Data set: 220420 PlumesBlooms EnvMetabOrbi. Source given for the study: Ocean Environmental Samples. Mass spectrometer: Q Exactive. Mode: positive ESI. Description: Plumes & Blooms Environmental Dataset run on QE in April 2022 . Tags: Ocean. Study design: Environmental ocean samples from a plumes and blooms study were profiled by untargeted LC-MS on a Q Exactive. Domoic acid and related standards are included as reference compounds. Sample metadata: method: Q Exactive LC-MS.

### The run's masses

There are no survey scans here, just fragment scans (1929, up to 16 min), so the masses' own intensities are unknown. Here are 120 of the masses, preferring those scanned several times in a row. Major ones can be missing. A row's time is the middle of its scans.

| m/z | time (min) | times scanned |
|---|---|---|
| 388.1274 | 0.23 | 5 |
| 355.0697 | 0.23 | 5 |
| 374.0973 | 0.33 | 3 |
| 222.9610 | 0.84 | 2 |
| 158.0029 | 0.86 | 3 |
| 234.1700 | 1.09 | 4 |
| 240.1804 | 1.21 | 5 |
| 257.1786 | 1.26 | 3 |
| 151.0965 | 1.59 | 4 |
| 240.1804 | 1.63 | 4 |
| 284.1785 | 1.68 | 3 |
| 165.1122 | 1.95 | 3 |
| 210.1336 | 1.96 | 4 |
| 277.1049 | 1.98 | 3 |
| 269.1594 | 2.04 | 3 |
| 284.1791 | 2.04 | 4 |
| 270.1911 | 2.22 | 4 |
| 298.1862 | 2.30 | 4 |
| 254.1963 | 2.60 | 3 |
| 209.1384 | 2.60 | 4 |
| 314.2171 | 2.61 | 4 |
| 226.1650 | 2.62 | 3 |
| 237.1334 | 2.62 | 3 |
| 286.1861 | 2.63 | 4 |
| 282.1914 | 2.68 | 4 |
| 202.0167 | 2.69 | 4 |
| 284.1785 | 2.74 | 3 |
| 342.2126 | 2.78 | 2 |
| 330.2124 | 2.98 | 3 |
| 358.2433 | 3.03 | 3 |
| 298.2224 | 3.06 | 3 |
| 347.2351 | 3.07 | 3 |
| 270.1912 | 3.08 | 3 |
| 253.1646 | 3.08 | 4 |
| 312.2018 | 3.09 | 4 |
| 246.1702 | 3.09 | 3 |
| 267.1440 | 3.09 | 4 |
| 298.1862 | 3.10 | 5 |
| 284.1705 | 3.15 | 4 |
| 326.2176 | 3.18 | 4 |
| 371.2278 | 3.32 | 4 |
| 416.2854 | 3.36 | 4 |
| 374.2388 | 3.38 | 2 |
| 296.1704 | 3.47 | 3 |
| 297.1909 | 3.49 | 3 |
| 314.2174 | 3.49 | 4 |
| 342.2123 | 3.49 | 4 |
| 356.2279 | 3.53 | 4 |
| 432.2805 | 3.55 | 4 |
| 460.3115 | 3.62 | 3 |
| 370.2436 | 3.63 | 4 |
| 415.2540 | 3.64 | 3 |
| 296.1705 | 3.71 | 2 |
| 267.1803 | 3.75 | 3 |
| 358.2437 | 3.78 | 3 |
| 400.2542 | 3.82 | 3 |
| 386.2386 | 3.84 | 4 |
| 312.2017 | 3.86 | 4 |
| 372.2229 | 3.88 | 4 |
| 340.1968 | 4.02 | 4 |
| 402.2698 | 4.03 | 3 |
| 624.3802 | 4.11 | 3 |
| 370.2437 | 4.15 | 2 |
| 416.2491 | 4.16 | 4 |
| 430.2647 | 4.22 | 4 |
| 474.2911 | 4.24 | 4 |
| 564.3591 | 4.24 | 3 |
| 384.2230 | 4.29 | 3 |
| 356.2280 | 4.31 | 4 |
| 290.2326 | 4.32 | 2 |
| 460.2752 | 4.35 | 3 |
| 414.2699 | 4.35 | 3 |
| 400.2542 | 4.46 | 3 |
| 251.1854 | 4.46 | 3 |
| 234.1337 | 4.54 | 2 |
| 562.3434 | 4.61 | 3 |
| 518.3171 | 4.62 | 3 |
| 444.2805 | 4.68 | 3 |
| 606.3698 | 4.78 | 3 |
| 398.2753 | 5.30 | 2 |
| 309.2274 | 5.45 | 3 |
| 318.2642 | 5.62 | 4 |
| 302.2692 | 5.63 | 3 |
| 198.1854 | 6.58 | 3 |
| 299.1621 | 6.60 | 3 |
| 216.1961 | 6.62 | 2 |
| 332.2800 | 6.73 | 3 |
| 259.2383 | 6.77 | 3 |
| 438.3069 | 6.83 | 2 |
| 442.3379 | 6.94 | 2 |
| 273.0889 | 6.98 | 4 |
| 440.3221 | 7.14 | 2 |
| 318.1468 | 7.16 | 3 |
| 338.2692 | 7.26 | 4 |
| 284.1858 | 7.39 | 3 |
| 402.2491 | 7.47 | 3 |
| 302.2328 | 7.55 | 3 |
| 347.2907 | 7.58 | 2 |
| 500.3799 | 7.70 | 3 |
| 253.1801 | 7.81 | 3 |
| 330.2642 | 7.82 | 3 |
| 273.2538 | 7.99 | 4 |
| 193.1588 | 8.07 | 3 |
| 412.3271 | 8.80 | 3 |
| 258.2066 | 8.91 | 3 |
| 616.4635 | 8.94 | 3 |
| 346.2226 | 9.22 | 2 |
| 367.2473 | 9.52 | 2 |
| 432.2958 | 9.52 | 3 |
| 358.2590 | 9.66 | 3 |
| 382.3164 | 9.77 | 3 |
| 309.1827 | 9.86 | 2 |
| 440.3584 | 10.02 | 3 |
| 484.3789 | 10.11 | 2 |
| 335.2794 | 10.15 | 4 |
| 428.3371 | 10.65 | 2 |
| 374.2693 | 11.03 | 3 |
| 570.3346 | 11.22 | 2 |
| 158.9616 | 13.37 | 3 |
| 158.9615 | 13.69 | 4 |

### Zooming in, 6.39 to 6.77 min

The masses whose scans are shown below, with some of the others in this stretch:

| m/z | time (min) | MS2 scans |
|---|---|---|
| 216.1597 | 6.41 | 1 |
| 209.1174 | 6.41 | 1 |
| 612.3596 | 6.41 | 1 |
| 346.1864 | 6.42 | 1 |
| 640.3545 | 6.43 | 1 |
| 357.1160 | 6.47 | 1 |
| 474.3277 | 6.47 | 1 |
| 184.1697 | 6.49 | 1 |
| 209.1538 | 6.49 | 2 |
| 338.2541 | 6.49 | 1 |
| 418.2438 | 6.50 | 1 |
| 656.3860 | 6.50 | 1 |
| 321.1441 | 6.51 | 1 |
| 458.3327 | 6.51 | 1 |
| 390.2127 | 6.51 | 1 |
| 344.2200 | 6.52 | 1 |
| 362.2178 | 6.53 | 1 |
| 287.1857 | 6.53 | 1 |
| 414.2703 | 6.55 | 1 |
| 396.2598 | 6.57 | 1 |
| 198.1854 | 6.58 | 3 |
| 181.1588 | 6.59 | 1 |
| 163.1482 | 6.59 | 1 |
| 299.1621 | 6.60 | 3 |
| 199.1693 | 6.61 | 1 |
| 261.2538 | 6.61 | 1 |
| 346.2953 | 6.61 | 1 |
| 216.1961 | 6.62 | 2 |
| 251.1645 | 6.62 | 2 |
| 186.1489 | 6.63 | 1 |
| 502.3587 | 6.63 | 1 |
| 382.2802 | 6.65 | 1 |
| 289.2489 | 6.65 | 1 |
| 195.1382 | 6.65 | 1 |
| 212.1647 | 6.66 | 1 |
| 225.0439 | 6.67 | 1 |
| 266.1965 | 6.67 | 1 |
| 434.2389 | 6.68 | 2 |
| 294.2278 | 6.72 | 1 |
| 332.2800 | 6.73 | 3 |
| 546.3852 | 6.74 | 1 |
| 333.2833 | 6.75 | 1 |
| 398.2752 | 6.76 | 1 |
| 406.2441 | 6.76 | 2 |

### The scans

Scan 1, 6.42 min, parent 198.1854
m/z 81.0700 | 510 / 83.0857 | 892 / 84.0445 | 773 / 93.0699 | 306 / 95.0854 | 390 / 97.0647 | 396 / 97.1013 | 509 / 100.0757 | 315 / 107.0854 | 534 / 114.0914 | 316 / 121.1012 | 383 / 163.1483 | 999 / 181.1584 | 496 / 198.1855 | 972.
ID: The ion is C12H24NO+.
Fragment ions:
- 198.1855 = C12H24NO+ (precursor)
- 181.1584 = C12H21O+
- 163.1483 = C12H19+
- 121.1012 = C9H13+
- 114.0914 = C6H12NO+
- 107.0854 = C8H11+
- 100.0757 = C5H10NO+
- 97.1013 = C7H13+
- 97.0647 = C6H9O+
- 95.0854 = C7H11+
- 93.0699 = C7H9+
- 84.0445 = C4H6NO+
- 83.0857 = C6H11+
- 81.0700 = C6H9+

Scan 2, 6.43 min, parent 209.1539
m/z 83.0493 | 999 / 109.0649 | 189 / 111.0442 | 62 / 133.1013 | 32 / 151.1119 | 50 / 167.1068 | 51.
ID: The ion is C13H21O2+.
Fragment ions:
- 167.1068 = C10H15O2+
- 151.1119 = C10H15O+
- 111.0442 = C6H7O2+
- 109.0649 = C7H9O+
- 83.0493 = C5H7O+

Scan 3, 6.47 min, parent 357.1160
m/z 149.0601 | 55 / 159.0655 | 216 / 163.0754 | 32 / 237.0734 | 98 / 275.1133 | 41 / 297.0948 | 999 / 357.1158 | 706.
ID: Ion C14H22NaO9+, likely [M+Na]+ of C14H22O9; structure open.
Fragment ions:
- 357.1158 = C14H22NaO9+ (precursor)
- 297.0948 = C12H18NaO7+
- 275.1133 = C12H19O7+
- 237.0734 = C10H14NaO5+
- 159.0655 = C7H11O4+
- 149.0601 = C9H9O2+
Candidates for C14H22O9 [M+Na]+, with the chance of each:
- [2-acetyloxy-3-(2,3-diacetyloxypropoxy)propyl] acetate, CC(=O)OCC(COCC(COC(C)=O)OC(C)=O)OC(C)=O: 0.43
- CC(=O)OCC(COC(C)=O)OCC(COC(C)=O)OC(C)=O: 0.13
- CC(=O)OCC(COC(C)=O)OC(COC(C)=O)COC(C)=O: 0.09
- other: 0.35

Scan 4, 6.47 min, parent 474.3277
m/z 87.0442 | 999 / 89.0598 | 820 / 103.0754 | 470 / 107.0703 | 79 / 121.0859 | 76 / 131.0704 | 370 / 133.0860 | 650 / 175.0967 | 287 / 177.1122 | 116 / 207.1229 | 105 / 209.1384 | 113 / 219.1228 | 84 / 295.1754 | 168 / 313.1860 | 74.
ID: Ion C21H48NO10+, likely [M+NH4]+ of C21H44O10; structure open.
Fragment ions:
- 313.1860 = C13H29O8+
- 219.1228 = C10H19O5+
- 209.1384 = C9H21O5+
- 207.1229 = C9H19O5+
- 177.1122 = C8H17O4+
- 175.0967 = C8H15O4+
- 131.0704 = C6H11O3+
- 121.0859 = C5H13O3+
- 107.0703 = C4H11O3+
- 103.0754 = C5H11O2+
- 89.0598 = C4H9O2+
- 87.0442 = C4H7O2+
Candidates for C21H44O10 [M+NH4]+, with the chance of each:
- CCCOCCOCCOCCOCCOCCOCCOCCOCCOCCO: 0.10
- CC(O)COC(C)COC(C)COCCOCCOCCOCCOCCOCCO (in silico): 0.08
- CC(CO)OCC(C)OCC(C)OCCOCCOCCOCCOCCOCCO (in silico): 0.07
- CC(C)OCCOCCOCCOCCOCCOCCOCCOCCOCCO: 0.03
- other: 0.72

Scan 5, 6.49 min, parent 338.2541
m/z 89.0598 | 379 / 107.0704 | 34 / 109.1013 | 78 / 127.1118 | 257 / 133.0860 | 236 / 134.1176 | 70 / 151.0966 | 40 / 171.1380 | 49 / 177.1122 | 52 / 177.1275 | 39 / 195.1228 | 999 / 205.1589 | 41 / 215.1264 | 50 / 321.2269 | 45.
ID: Ion formula probably C16H36NO6+.
Fragment ions:
- 321.2269 = C16H33O6+
- 205.1589 = C14H21O+
- 195.1228 = C8H19O5+
- 177.1122 = C8H17O4+
- 171.1380 = C10H19O2+
- 151.0966 = C6H15O4+
- 134.1176 = C6H16NO2+
- 127.1118 = C8H15O+
- 109.1013 = C8H13+
- 89.0598 = C4H9O2+

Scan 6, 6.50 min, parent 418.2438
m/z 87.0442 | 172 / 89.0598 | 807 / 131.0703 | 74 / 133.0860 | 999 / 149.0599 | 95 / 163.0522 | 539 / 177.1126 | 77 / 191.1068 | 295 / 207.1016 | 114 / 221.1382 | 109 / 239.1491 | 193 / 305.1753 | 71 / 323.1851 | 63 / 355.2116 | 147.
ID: Ion formula probably C20H36NO8+.
Fragment ions:
- 355.2116 = C19H31O6+
- 323.1851 = C18H27O5+
- 305.1753 = C18H25O4+
- 239.1491 = C10H23O6+
- 221.1382 = C10H21O5+
- 207.1016 = C12H15O3+
- 191.1068 = C12H15O2+
- 177.1126 = C8H17O4+
- 149.0599 = C9H9O2+
- 131.0703 = C6H11O3+
- 89.0598 = C4H9O2+
- 87.0442 = C4H7O2+

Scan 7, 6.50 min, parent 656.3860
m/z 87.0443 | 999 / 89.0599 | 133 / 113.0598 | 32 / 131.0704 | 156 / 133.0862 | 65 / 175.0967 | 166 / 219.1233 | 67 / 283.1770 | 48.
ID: Candidate ion formulas, none certain: C30H58NO14+ 0.83. The first would be C30H54O14 as [M+NH4]+. If C30H58NO14+: fragments: 219.1233 C10H19O5+, 175.0967 C8H15O4+, 131.0704 C6H11O3+, 89.0599 C4H9O2+, 87.0443 C4H7O2+.

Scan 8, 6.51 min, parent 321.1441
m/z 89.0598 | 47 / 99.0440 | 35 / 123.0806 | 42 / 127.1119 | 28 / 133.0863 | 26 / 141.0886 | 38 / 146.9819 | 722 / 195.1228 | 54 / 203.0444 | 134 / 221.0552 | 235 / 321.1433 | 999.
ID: Likely Bis(2-butoxyethyl) hydrogen phosphate, CCCCOCCOP(=O)(O)OCCOCCCC (C12H27O6P, [M+Na]+).
Fragment ions:
- 321.1433 = C12H27NaO6P+ (precursor)
- 221.0552 = C6H15NaO5P+
- 203.0444 = C6H13NaO4P+
- 146.9819 = C2H5NaO4P+
- 141.0886 = C6H14NaO2+
- 123.0806 = C8H11O+
- 99.0440 = C5H7O2+
- 89.0598 = C4H9O2+
Candidates for C12H27O6P [M+Na]+, with the chance of each:
- Bis(2-butoxyethyl) hydrogen phosphate, CCCCOCCOP(=O)(O)OCCOCCCC: 0.80
- other: 0.20

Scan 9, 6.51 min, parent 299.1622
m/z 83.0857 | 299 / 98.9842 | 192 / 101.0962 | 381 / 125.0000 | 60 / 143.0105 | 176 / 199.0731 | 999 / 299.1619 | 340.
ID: [M+H]+ of C12H27O6P. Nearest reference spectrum Bis(2-butoxyethyl) hydrogen phosphate, CCCCOCCOP(=O)(O)OCCOCCCC; the fit is partial, so an isomer is as likely.
Fragment ions:
- 299.1619 = C12H28O6P+ (precursor)
- 199.0731 = C6H16O5P+
- 143.0105 = C2H8O5P+
- 101.0962 = C6H13O+
- 98.9842 = H4O4P+
- 83.0857 = C6H11+

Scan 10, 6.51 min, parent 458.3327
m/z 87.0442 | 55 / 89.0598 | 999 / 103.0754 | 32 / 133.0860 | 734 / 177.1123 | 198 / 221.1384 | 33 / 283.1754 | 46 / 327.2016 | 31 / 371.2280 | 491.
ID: Ion C21H48NO9+, likely [M+NH4]+ of C21H44O9; structure open.
Fragment ions:
- 371.2280 = C16H35O9+
- 283.1754 = C12H27O7+
- 177.1123 = C8H17O4+
- 89.0598 = C4H9O2+
- 87.0442 = C4H7O2+
Candidates for C21H44O9 [M+NH4]+, with the chance of each:
- CCCCOCC(C)OCCOCCOCCOCCOCCOCCOCCO (in silico): 0.10
- CCCCCOCCOCCOCCOCCOCCOCCOCCOCCO: 0.10
- CCC(C)COCCOCCOCCOCCOCCOCCOCCOCCO: 0.06
- CC(C)CCOCCOCCOCCOCCOCCOCCOCCOCCO: 0.05
- other: 0.69

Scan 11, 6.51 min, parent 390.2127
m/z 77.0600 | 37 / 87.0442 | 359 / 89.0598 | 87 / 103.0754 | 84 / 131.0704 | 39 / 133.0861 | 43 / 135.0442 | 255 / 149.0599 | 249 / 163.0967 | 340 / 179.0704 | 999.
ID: Ion formula probably C18H32NO8+.
Fragment ions:
- 179.0704 = C10H11O3+
- 163.0967 = C7H15O4+
- 149.0599 = C9H9O2+
- 135.0442 = C8H7O2+
- 103.0754 = C5H11O2+
- 89.0598 = C4H9O2+
- 87.0442 = C4H7O2+

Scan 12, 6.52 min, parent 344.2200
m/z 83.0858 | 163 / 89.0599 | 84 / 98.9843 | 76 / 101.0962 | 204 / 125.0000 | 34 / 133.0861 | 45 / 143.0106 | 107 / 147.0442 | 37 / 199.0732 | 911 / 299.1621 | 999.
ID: Losses from the precursor: C2H7N to 299.1621. Fragments with one fitting formula: 101.0962 C6H13O+, 89.0599 C4H9O2+, 83.0858 C6H11+.

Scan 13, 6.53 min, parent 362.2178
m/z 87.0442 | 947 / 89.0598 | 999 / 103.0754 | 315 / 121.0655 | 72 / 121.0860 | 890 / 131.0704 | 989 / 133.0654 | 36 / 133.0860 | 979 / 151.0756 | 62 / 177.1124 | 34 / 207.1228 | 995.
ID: Candidate ion formulas, none certain: C17H32NO7+ 0.79. If C17H32NO7+: assigned product ions: 207.1228 C9H19O5+, 151.0756 C9H11O2+, 131.0704 C6H11O3+, 121.0860 C5H13O3+, 121.0655 C8H9O+, 103.0754 C5H11O2+, 89.0598 C4H9O2+, 87.0442 C4H7O2+.

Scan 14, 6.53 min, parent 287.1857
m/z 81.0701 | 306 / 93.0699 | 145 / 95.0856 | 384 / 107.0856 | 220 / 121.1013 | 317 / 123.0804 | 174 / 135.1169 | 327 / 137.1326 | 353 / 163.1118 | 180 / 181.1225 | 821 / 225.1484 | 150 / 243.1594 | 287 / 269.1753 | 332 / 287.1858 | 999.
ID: Ion formula probably C15H27O5+.
Fragment ions:
- 287.1858 = C15H27O5+ (precursor)
- 269.1753 = C15H25O4+
- 243.1594 = C13H23O4+
- 225.1484 = C13H21O3+
- 181.1225 = C11H17O2+
- 137.1326 = C10H17+
- 135.1169 = C10H15+
- 123.0804 = C8H11O+
- 121.1013 = C9H13+
- 107.0856 = C8H11+
- 95.0856 = C7H11+
- 93.0699 = C7H9+
- 81.0701 = C6H9+
Candidates for C15H26O5 [M+H]+, with the chance of each:
- COC1OC2(C)OOC13C(CCO)CCCC3CC2C: 0.13
- other: 0.87

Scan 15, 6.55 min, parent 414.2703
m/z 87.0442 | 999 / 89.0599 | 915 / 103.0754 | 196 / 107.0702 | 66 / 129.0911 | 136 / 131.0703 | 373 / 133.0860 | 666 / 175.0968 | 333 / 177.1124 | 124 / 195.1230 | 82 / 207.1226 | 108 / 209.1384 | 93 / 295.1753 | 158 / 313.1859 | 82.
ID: Ion C18H40NO9+, likely [M+NH4]+ of C18H36O9; structure open.
Fragment ions:
- 313.1859 = C13H29O8+
- 295.1753 = C13H27O7+
- 209.1384 = C9H21O5+
- 207.1226 = C9H19O5+
- 195.1230 = C8H19O5+
- 177.1124 = C8H17O4+
- 175.0968 = C8H15O4+
- 131.0703 = C6H11O3+
- 129.0911 = C7H13O2+
- 107.0702 = C4H11O3+
- 103.0754 = C5H11O2+
- 89.0599 = C4H9O2+
- 87.0442 = C4H7O2+

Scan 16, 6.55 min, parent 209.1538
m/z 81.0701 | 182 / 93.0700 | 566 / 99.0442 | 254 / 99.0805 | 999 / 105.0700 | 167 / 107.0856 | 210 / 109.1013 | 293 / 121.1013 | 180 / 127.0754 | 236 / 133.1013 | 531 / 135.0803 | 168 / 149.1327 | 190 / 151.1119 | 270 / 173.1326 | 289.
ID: Ion C13H21O2+, likely [M+H]+ of C13H20O2; structure open.
Fragment ions:
- 173.1326 = C13H17+
- 151.1119 = C10H15O+
- 149.1327 = C11H17+
- 135.0803 = C9H11O+
- 127.0754 = C7H11O2+
- 121.1013 = C9H13+
- 109.1013 = C8H13+
- 107.0856 = C8H11+
- 105.0700 = C8H9+
- 99.0805 = C6H11O+
- 99.0442 = C5H7O2+
- 93.0700 = C7H9+
- 81.0701 = C6H9+

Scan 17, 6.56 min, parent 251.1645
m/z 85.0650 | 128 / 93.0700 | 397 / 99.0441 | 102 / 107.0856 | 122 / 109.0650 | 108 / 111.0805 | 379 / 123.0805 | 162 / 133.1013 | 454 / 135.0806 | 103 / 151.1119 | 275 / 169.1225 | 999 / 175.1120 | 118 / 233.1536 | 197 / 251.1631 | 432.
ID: The ion is C15H23O3+.
Fragment ions:
- 251.1631 = C15H23O3+ (precursor)
- 233.1536 = C15H21O2+
- 175.1120 = C12H15O+
- 169.1225 = C10H17O2+
- 151.1119 = C10H15O+
- 135.0806 = C9H11O+
- 123.0805 = C8H11O+
- 111.0805 = C7H11O+
- 109.0650 = C7H9O+
- 107.0856 = C8H11+
- 99.0441 = C5H7O2+
- 93.0700 = C7H9+
- 85.0650 = C5H9O+

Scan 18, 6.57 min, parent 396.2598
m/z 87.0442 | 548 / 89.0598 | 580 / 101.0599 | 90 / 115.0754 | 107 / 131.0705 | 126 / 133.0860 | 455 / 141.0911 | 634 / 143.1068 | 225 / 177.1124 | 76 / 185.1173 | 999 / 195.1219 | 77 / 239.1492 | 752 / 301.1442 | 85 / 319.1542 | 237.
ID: Ion formula probably C18H38NO8+.
Fragment ions:
- 239.1492 = C10H23O6+
- 195.1219 = C8H19O5+
- 185.1173 = C10H17O3+
- 177.1124 = C8H17O4+
- 143.1068 = C8H15O2+
- 141.0911 = C8H13O2+
- 131.0705 = C6H11O3+
- 115.0754 = C6H11O2+
- 101.0599 = C5H9O2+
- 89.0598 = C4H9O2+
- 87.0442 = C4H7O2+

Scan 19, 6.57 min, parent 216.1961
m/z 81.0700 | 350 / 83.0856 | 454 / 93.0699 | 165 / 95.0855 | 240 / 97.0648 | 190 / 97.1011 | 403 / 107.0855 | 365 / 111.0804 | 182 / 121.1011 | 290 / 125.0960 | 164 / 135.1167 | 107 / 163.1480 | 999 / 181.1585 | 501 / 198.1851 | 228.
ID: The ion is C12H26NO2+.
Fragment ions:
- 198.1851 = C12H24NO+
- 181.1585 = C12H21O+
- 163.1480 = C12H19+
- 135.1167 = C10H15+
- 121.1011 = C9H13+
- 111.0804 = C7H11O+
- 107.0855 = C8H11+
- 97.1011 = C7H13+
- 97.0648 = C6H9O+
- 95.0855 = C7H11+
- 93.0699 = C7H9+
- 83.0856 = C6H11+
- 81.0700 = C6H9+

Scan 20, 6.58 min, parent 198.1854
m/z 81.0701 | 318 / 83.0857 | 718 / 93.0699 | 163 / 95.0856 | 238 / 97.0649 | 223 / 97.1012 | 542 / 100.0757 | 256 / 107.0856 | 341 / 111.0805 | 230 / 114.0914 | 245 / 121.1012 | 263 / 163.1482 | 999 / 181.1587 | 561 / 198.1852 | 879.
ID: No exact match. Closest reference: 3-hydroxylauric acid, CCCCCCCCCC(O)CC(=O)O ([M+H-H2O]+ 199.1693), shifted by -0.9840 (+HN -O). That gives C12H24NO+. Likely change: O replaced by NH (such as acid to amide).
Fragment ions:
- 198.1852 = C12H24NO+ (precursor)
- 181.1587 = C12H21O+
- 163.1482 = C12H19+
- 121.1012 = C9H13+
- 114.0914 = C6H12NO+
- 111.0805 = C7H11O+
- 107.0856 = C8H11+
- 100.0757 = C5H10NO+
- 97.1012 = C7H13+
- 97.0649 = C6H9O+
- 95.0856 = C7H11+
- 93.0699 = C7H9+
- 83.0857 = C6H11+
- 81.0701 = C6H9+

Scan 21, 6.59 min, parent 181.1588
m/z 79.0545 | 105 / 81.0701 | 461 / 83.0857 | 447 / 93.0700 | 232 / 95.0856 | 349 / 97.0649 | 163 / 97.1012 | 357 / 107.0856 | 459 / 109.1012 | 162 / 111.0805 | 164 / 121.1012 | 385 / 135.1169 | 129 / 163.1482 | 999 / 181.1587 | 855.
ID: The ion is C12H21O+.
Fragment ions:
- 181.1587 = C12H21O+ (precursor)
- 163.1482 = C12H19+
- 135.1169 = C10H15+
- 121.1012 = C9H13+
- 111.0805 = C7H11O+
- 109.1012 = C8H13+
- 107.0856 = C8H11+
- 97.1012 = C7H13+
- 97.0649 = C6H9O+
- 95.0856 = C7H11+
- 93.0700 = C7H9+
- 83.0857 = C6H11+
- 81.0701 = C6H9+
- 79.0545 = C6H7+

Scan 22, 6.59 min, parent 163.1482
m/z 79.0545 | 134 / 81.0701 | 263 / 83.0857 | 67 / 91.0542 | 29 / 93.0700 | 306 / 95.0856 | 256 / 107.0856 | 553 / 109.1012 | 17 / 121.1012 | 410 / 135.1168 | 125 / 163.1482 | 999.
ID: The ion is C12H19+. May be an in-source fragment.
Fragment ions:
- 163.1482 = C12H19+ (precursor)
- 135.1168 = C10H15+
- 121.1012 = C9H13+
- 107.0856 = C8H11+
- 95.0856 = C7H11+
- 93.0700 = C7H9+
- 91.0542 = C7H7+
- 83.0857 = C6H11+
- 81.0701 = C6H9+
- 79.0545 = C6H7+

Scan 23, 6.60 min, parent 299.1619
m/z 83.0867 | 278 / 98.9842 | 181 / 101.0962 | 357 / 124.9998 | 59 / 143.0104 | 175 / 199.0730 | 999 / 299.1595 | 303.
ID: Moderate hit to Bis(2-butoxyethyl) hydrogen phosphate, CCCCOCCOP(=O)(O)OCCOCCCC; C12H27O6P as [M+H]+. The formula is firmer than the structure.
Fragment ions:
- 299.1595 = C12H28O6P+ (precursor)
- 199.0730 = C6H16O5P+
- 143.0104 = C2H8O5P+
- 101.0962 = C6H13O+
- 98.9842 = H4O4P+

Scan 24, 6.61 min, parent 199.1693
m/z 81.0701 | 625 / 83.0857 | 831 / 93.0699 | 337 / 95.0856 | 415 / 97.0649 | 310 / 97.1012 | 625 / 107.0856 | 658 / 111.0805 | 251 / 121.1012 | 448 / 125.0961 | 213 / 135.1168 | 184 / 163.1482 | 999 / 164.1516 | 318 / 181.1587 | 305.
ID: [M+H]+ of C12H22O2; best candidate, uncertain: 5-Dodecanolide, CCCCCCCC1CCCC(=O)O1. Class: Lactones.
Fragment ions:
- 181.1587 = C12H21O+
- 163.1482 = C12H19+
- 135.1168 = C10H15+
- 125.0961 = C8H13O+
- 121.1012 = C9H13+
- 111.0805 = C7H11O+
- 107.0856 = C8H11+
- 97.1012 = C7H13+
- 97.0649 = C6H9O+
- 95.0856 = C7H11+
- 93.0699 = C7H9+
- 83.0857 = C6H11+
- 81.0701 = C6H9+
Candidates for C12H22O2 [M+H]+, with the chance of each:
- 5-Dodecanolide, CCCCCCCC1CCCC(=O)O1: 0.69
- gamma-Dodecalactone, CCCCCCCCC1CCC(=O)O1: 0.05
- 7-Hexyloxepan-2-one, CCCCCCC1CCCCC(=O)O1: 0.05
- other: 0.21

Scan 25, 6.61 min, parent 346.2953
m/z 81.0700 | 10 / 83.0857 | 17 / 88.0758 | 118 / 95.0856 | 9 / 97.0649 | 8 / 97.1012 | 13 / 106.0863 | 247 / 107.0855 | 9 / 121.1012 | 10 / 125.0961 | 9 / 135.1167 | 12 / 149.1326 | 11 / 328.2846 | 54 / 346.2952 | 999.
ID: The ion is C19H40NO4+.
Fragment ions:
- 346.2952 = C19H40NO4+ (precursor)
- 328.2846 = C19H38NO3+
- 149.1326 = C11H17+
- 135.1167 = C10H15+
- 121.1012 = C9H13+
- 106.0863 = C4H12NO2+
- 97.1012 = C7H13+
- 88.0758 = C4H10NO+
- 83.0857 = C6H11+

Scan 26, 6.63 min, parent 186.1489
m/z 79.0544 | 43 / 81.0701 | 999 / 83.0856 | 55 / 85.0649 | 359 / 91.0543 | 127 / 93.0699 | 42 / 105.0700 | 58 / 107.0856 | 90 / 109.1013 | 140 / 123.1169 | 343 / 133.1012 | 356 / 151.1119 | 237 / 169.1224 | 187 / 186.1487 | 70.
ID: The ion is C10H20NO2+.
Fragment ions:
- 186.1487 = C10H20NO2+ (precursor)
- 169.1224 = C10H17O2+
- 151.1119 = C10H15O+
- 123.1169 = C9H15+
- 109.1013 = C8H13+
- 107.0856 = C8H11+
- 105.0700 = C8H9+
- 93.0699 = C7H9+
- 91.0543 = C7H7+
- 85.0649 = C5H9O+
- 83.0856 = C6H11+
- 81.0701 = C6H9+
- 79.0544 = C6H7+

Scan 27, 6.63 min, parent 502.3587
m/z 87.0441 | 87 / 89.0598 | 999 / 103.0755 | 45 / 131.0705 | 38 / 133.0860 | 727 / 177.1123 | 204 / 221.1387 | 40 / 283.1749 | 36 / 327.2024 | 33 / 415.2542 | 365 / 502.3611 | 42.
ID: Ion C23H52NO10+, likely [M+NH4]+ of C23H48O10; structure open.
Fragment ions:
- 502.3611 = C23H52NO10+ (precursor)
- 415.2542 = C18H39O10+
- 221.1387 = C10H21O5+
- 177.1123 = C8H17O4+
- 103.0755 = C5H11O2+
- 89.0598 = C4H9O2+
- 87.0441 = C4H7O2+
Candidates for C23H48O10 [M+NH4]+, with the chance of each:
- CC(CO)OCC(C)OCC(C)OCC(C)OCC(C)OCCOCCOCCOCCO (in silico): 0.09
- CC(O)COC(C)COC(C)COC(C)COC(C)COCCOCCOCCOCCO (in silico): 0.08
- other: 0.83

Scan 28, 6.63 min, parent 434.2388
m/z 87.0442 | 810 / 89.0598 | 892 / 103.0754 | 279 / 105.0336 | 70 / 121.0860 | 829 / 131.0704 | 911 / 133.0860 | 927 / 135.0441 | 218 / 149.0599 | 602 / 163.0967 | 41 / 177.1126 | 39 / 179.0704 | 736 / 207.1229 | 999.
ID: Ion formula probably C20H36NO9+.
Fragment ions:
- 207.1229 = C9H19O5+
- 179.0704 = C10H11O3+
- 163.0967 = C7H15O4+
- 149.0599 = C9H9O2+
- 135.0441 = C8H7O2+
- 131.0704 = C6H11O3+
- 121.0860 = C5H13O3+
- 105.0336 = C7H5O+
- 103.0754 = C5H11O2+
- 89.0598 = C4H9O2+
- 87.0442 = C4H7O2+

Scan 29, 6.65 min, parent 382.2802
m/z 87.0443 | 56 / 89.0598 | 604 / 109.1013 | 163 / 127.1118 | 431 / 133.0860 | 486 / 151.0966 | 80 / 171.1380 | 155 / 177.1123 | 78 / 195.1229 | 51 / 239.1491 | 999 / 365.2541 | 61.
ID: Ion formula probably C18H40NO7+.
Fragment ions:
- 365.2541 = C18H37O7+
- 239.1491 = C10H23O6+
- 195.1229 = C8H19O5+
- 177.1123 = C8H17O4+
- 171.1380 = C10H19O2+
- 151.0966 = C6H15O4+
- 127.1118 = C8H15O+
- 109.1013 = C8H13+
- 89.0598 = C4H9O2+
- 87.0443 = C4H7O2+

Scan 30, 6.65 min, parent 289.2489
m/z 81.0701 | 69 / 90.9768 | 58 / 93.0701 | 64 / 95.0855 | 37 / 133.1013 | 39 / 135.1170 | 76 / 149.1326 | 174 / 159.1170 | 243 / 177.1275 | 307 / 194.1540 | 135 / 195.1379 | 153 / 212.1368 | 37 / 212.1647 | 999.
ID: Fragments with one fitting formula: 81.0701 C6H9+. Candidate ion formulas, none certain: C15H33N2O3+ 0.16.

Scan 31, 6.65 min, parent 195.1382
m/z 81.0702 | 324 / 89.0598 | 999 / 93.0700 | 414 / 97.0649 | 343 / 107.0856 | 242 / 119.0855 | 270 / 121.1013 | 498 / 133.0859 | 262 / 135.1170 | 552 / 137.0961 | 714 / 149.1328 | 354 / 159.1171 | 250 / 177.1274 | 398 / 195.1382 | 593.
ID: The ion is C12H19O2+.
Fragment ions:
- 195.1382 = C12H19O2+ (precursor)
- 177.1274 = C12H17O+
- 159.1171 = C12H15+
- 149.1328 = C11H17+
- 137.0961 = C9H13O+
- 135.1170 = C10H15+
- 121.1013 = C9H13+
- 119.0855 = C9H11+
- 107.0856 = C8H11+
- 97.0649 = C6H9O+
- 93.0700 = C7H9+
- 81.0702 = C6H9+

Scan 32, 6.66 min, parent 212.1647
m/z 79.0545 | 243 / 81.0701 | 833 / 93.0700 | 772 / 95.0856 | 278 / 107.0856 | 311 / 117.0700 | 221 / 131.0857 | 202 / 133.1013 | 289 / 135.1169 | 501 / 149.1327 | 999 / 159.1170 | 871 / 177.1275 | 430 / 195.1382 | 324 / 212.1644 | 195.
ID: The ion is C12H22NO2+.
Fragment ions:
- 212.1644 = C12H22NO2+ (precursor)
- 195.1382 = C12H19O2+
- 177.1275 = C12H17O+
- 159.1170 = C12H15+
- 149.1327 = C11H17+
- 135.1169 = C10H15+
- 131.0857 = C10H11+
- 117.0700 = C9H9+
- 107.0856 = C8H11+
- 95.0856 = C7H11+
- 93.0700 = C7H9+
- 81.0701 = C6H9+
- 79.0545 = C6H7+

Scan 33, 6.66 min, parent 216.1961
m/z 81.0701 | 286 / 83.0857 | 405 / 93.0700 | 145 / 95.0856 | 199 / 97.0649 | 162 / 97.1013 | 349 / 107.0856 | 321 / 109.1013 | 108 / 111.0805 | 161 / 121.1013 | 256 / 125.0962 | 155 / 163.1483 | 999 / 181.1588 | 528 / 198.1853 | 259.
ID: Elutes with scan 24, and the two masses fit one molecule, C12H22O2, as [M+H]+ there and [M+NH4]+ here. So this ion is probably C12H26NO2+.
Fragment ions:
- 198.1853 = C12H24NO+
- 181.1588 = C12H21O+
- 163.1483 = C12H19+
- 121.1013 = C9H13+
- 111.0805 = C7H11O+
- 109.1013 = C8H13+
- 107.0856 = C8H11+
- 97.1013 = C7H13+
- 97.0649 = C6H9O+
- 95.0856 = C7H11+
- 93.0700 = C7H9+
- 83.0857 = C6H11+
- 81.0701 = C6H9+

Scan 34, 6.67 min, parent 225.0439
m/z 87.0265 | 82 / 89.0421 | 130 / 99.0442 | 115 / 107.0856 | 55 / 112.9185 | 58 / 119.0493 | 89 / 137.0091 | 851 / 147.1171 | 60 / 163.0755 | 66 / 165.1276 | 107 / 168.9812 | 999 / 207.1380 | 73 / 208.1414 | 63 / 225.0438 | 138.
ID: Losses from the precursor: C4H8 to 168.9812. Fragments with one fitting formula: 99.0442 C5H7O2+. Candidate ion formulas, none certain: C8H9N4O2S+ 0.42.

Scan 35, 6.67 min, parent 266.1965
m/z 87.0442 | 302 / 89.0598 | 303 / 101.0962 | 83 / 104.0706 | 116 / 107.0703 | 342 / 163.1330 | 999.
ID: Ion formula probably C12H28NO5+.
Fragment ions:
- 163.1330 = C8H19O3+
- 107.0703 = C4H11O3+
- 104.0706 = C4H10NO2+
- 101.0962 = C6H13O+
- 89.0598 = C4H9O2+
- 87.0442 = C4H7O2+

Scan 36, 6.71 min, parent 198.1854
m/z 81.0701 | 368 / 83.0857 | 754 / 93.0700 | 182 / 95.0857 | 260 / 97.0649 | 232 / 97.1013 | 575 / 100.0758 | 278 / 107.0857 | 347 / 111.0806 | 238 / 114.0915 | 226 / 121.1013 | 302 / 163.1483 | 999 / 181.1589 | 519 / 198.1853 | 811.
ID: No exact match. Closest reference: 3-hydroxylauric acid, CCCCCCCCCC(O)CC(=O)O ([M+H-H2O]+ 199.1693), shifted by -0.9840 (+HN -O). Ion formula C12H24NO+. Probably O replaced by NH (such as acid to amide); the site is not known.
Fragment ions:
- 198.1853 = C12H24NO+ (precursor)
- 181.1589 = C12H21O+
- 163.1483 = C12H19+
- 121.1013 = C9H13+
- 114.0915 = C6H12NO+
- 111.0806 = C7H11O+
- 107.0857 = C8H11+
- 100.0758 = C5H10NO+
- 97.1013 = C7H13+
- 97.0649 = C6H9O+
- 95.0857 = C7H11+
- 93.0700 = C7H9+
- 83.0857 = C6H11+
- 81.0701 = C6H9+

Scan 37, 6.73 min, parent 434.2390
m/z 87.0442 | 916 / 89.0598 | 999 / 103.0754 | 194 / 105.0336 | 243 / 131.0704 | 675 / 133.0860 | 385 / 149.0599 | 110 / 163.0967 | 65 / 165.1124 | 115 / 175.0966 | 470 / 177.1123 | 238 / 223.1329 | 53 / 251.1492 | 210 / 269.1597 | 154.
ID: Ion formula probably C20H36NO9+.
Fragment ions:
- 269.1597 = C11H25O7+
- 251.1492 = C11H23O6+
- 223.1329 = C13H19O3+
- 177.1123 = C8H17O4+
- 175.0966 = C8H15O4+
- 165.1124 = C7H17O4+
- 163.0967 = C7H15O4+
- 149.0599 = C9H9O2+
- 131.0704 = C6H11O3+
- 105.0336 = C7H5O+
- 103.0754 = C5H11O2+
- 89.0598 = C4H9O2+
- 87.0442 = C4H7O2+

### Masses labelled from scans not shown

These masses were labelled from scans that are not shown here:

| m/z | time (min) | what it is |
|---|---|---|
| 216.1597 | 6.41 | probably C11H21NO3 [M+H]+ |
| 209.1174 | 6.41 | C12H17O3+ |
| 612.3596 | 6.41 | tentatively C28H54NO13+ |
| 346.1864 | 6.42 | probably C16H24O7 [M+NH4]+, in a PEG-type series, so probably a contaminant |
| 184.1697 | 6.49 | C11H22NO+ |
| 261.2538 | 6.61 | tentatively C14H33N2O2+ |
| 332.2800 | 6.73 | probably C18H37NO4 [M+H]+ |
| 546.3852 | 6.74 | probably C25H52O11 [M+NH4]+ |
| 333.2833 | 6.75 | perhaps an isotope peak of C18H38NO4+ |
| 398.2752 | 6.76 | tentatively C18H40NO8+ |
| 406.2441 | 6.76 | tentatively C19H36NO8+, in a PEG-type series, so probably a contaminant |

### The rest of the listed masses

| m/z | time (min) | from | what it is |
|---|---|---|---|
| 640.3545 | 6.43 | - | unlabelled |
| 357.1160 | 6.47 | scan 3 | probably C14H22O9 [M+Na]+ |
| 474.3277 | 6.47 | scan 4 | probably C21H44O10 [M+NH4]+ |
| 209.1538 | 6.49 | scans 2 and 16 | probably C13H20O2 [M+H]+ |
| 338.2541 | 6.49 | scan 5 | tentatively C16H36NO6+ |
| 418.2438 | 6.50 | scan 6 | tentatively C20H36NO8+ |
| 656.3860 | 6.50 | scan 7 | unlabelled |
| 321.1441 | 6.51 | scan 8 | likely Bis(2-butoxyethyl) hydrogen phosphate, C12H27O6P [M+Na]+, usually a lab contaminant |
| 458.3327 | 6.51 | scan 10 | probably C21H44O9 [M+NH4]+ |
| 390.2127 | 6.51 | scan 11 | tentatively C18H32NO8+, in a PEG-type series, so probably a contaminant |
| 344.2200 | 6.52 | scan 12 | unlabelled |
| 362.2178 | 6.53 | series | probably an ethoxylated polymer, in a series with steps of C2H4O |
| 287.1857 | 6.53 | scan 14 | tentatively C15H27O5+ |
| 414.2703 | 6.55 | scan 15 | probably C18H36O9 [M+NH4]+ |
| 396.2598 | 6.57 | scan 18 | tentatively C18H38NO8+ |
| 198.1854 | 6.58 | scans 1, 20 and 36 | C12H24NO+ |
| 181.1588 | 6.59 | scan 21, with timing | probably [M+H-H2O]+ of the molecule that gives 199.1693 (tentatively 5-Dodecanolide) |
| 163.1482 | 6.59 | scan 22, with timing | probably [M+H-2H2O]+ of the molecule that gives 199.1693 (tentatively 5-Dodecanolide) |
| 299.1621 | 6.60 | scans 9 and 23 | tentatively Bis(2-butoxyethyl) hydrogen phosphate or an isomer, C12H27O6P [M+H]+, usually a lab contaminant |
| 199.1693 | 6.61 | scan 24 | tentatively 5-Dodecanolide, C12H22O2 [M+H]+ |
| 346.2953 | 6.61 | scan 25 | C19H40NO4+ |
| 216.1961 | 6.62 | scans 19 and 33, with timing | probably [M+NH4]+ of the molecule that gives 199.1693 (tentatively 5-Dodecanolide) |
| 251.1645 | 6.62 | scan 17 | C15H23O3+ |
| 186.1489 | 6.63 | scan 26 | C10H20NO2+ |
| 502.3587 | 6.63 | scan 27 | probably C23H48O10 [M+NH4]+ |
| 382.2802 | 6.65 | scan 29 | tentatively C18H40NO7+ |
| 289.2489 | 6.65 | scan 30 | unlabelled |
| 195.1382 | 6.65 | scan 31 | C12H19O2+ |
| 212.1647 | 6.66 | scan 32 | C12H22NO2+ |
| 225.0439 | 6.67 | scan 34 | unlabelled |
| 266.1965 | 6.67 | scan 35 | tentatively C12H28NO5+ |
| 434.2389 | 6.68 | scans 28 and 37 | tentatively C20H36NO9+, in a PEG-type series, so probably a contaminant |
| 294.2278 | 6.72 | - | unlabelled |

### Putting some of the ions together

- At 6.61 min, 4 masses probably come from one molecule, tentatively 5-Dodecanolide (C12H22O2): 199.1693 [M+H]+, 216.1961 [M+NH4]+, 181.1588 [M+H-H2O]+ and 163.1482 [M+H-2H2O]+.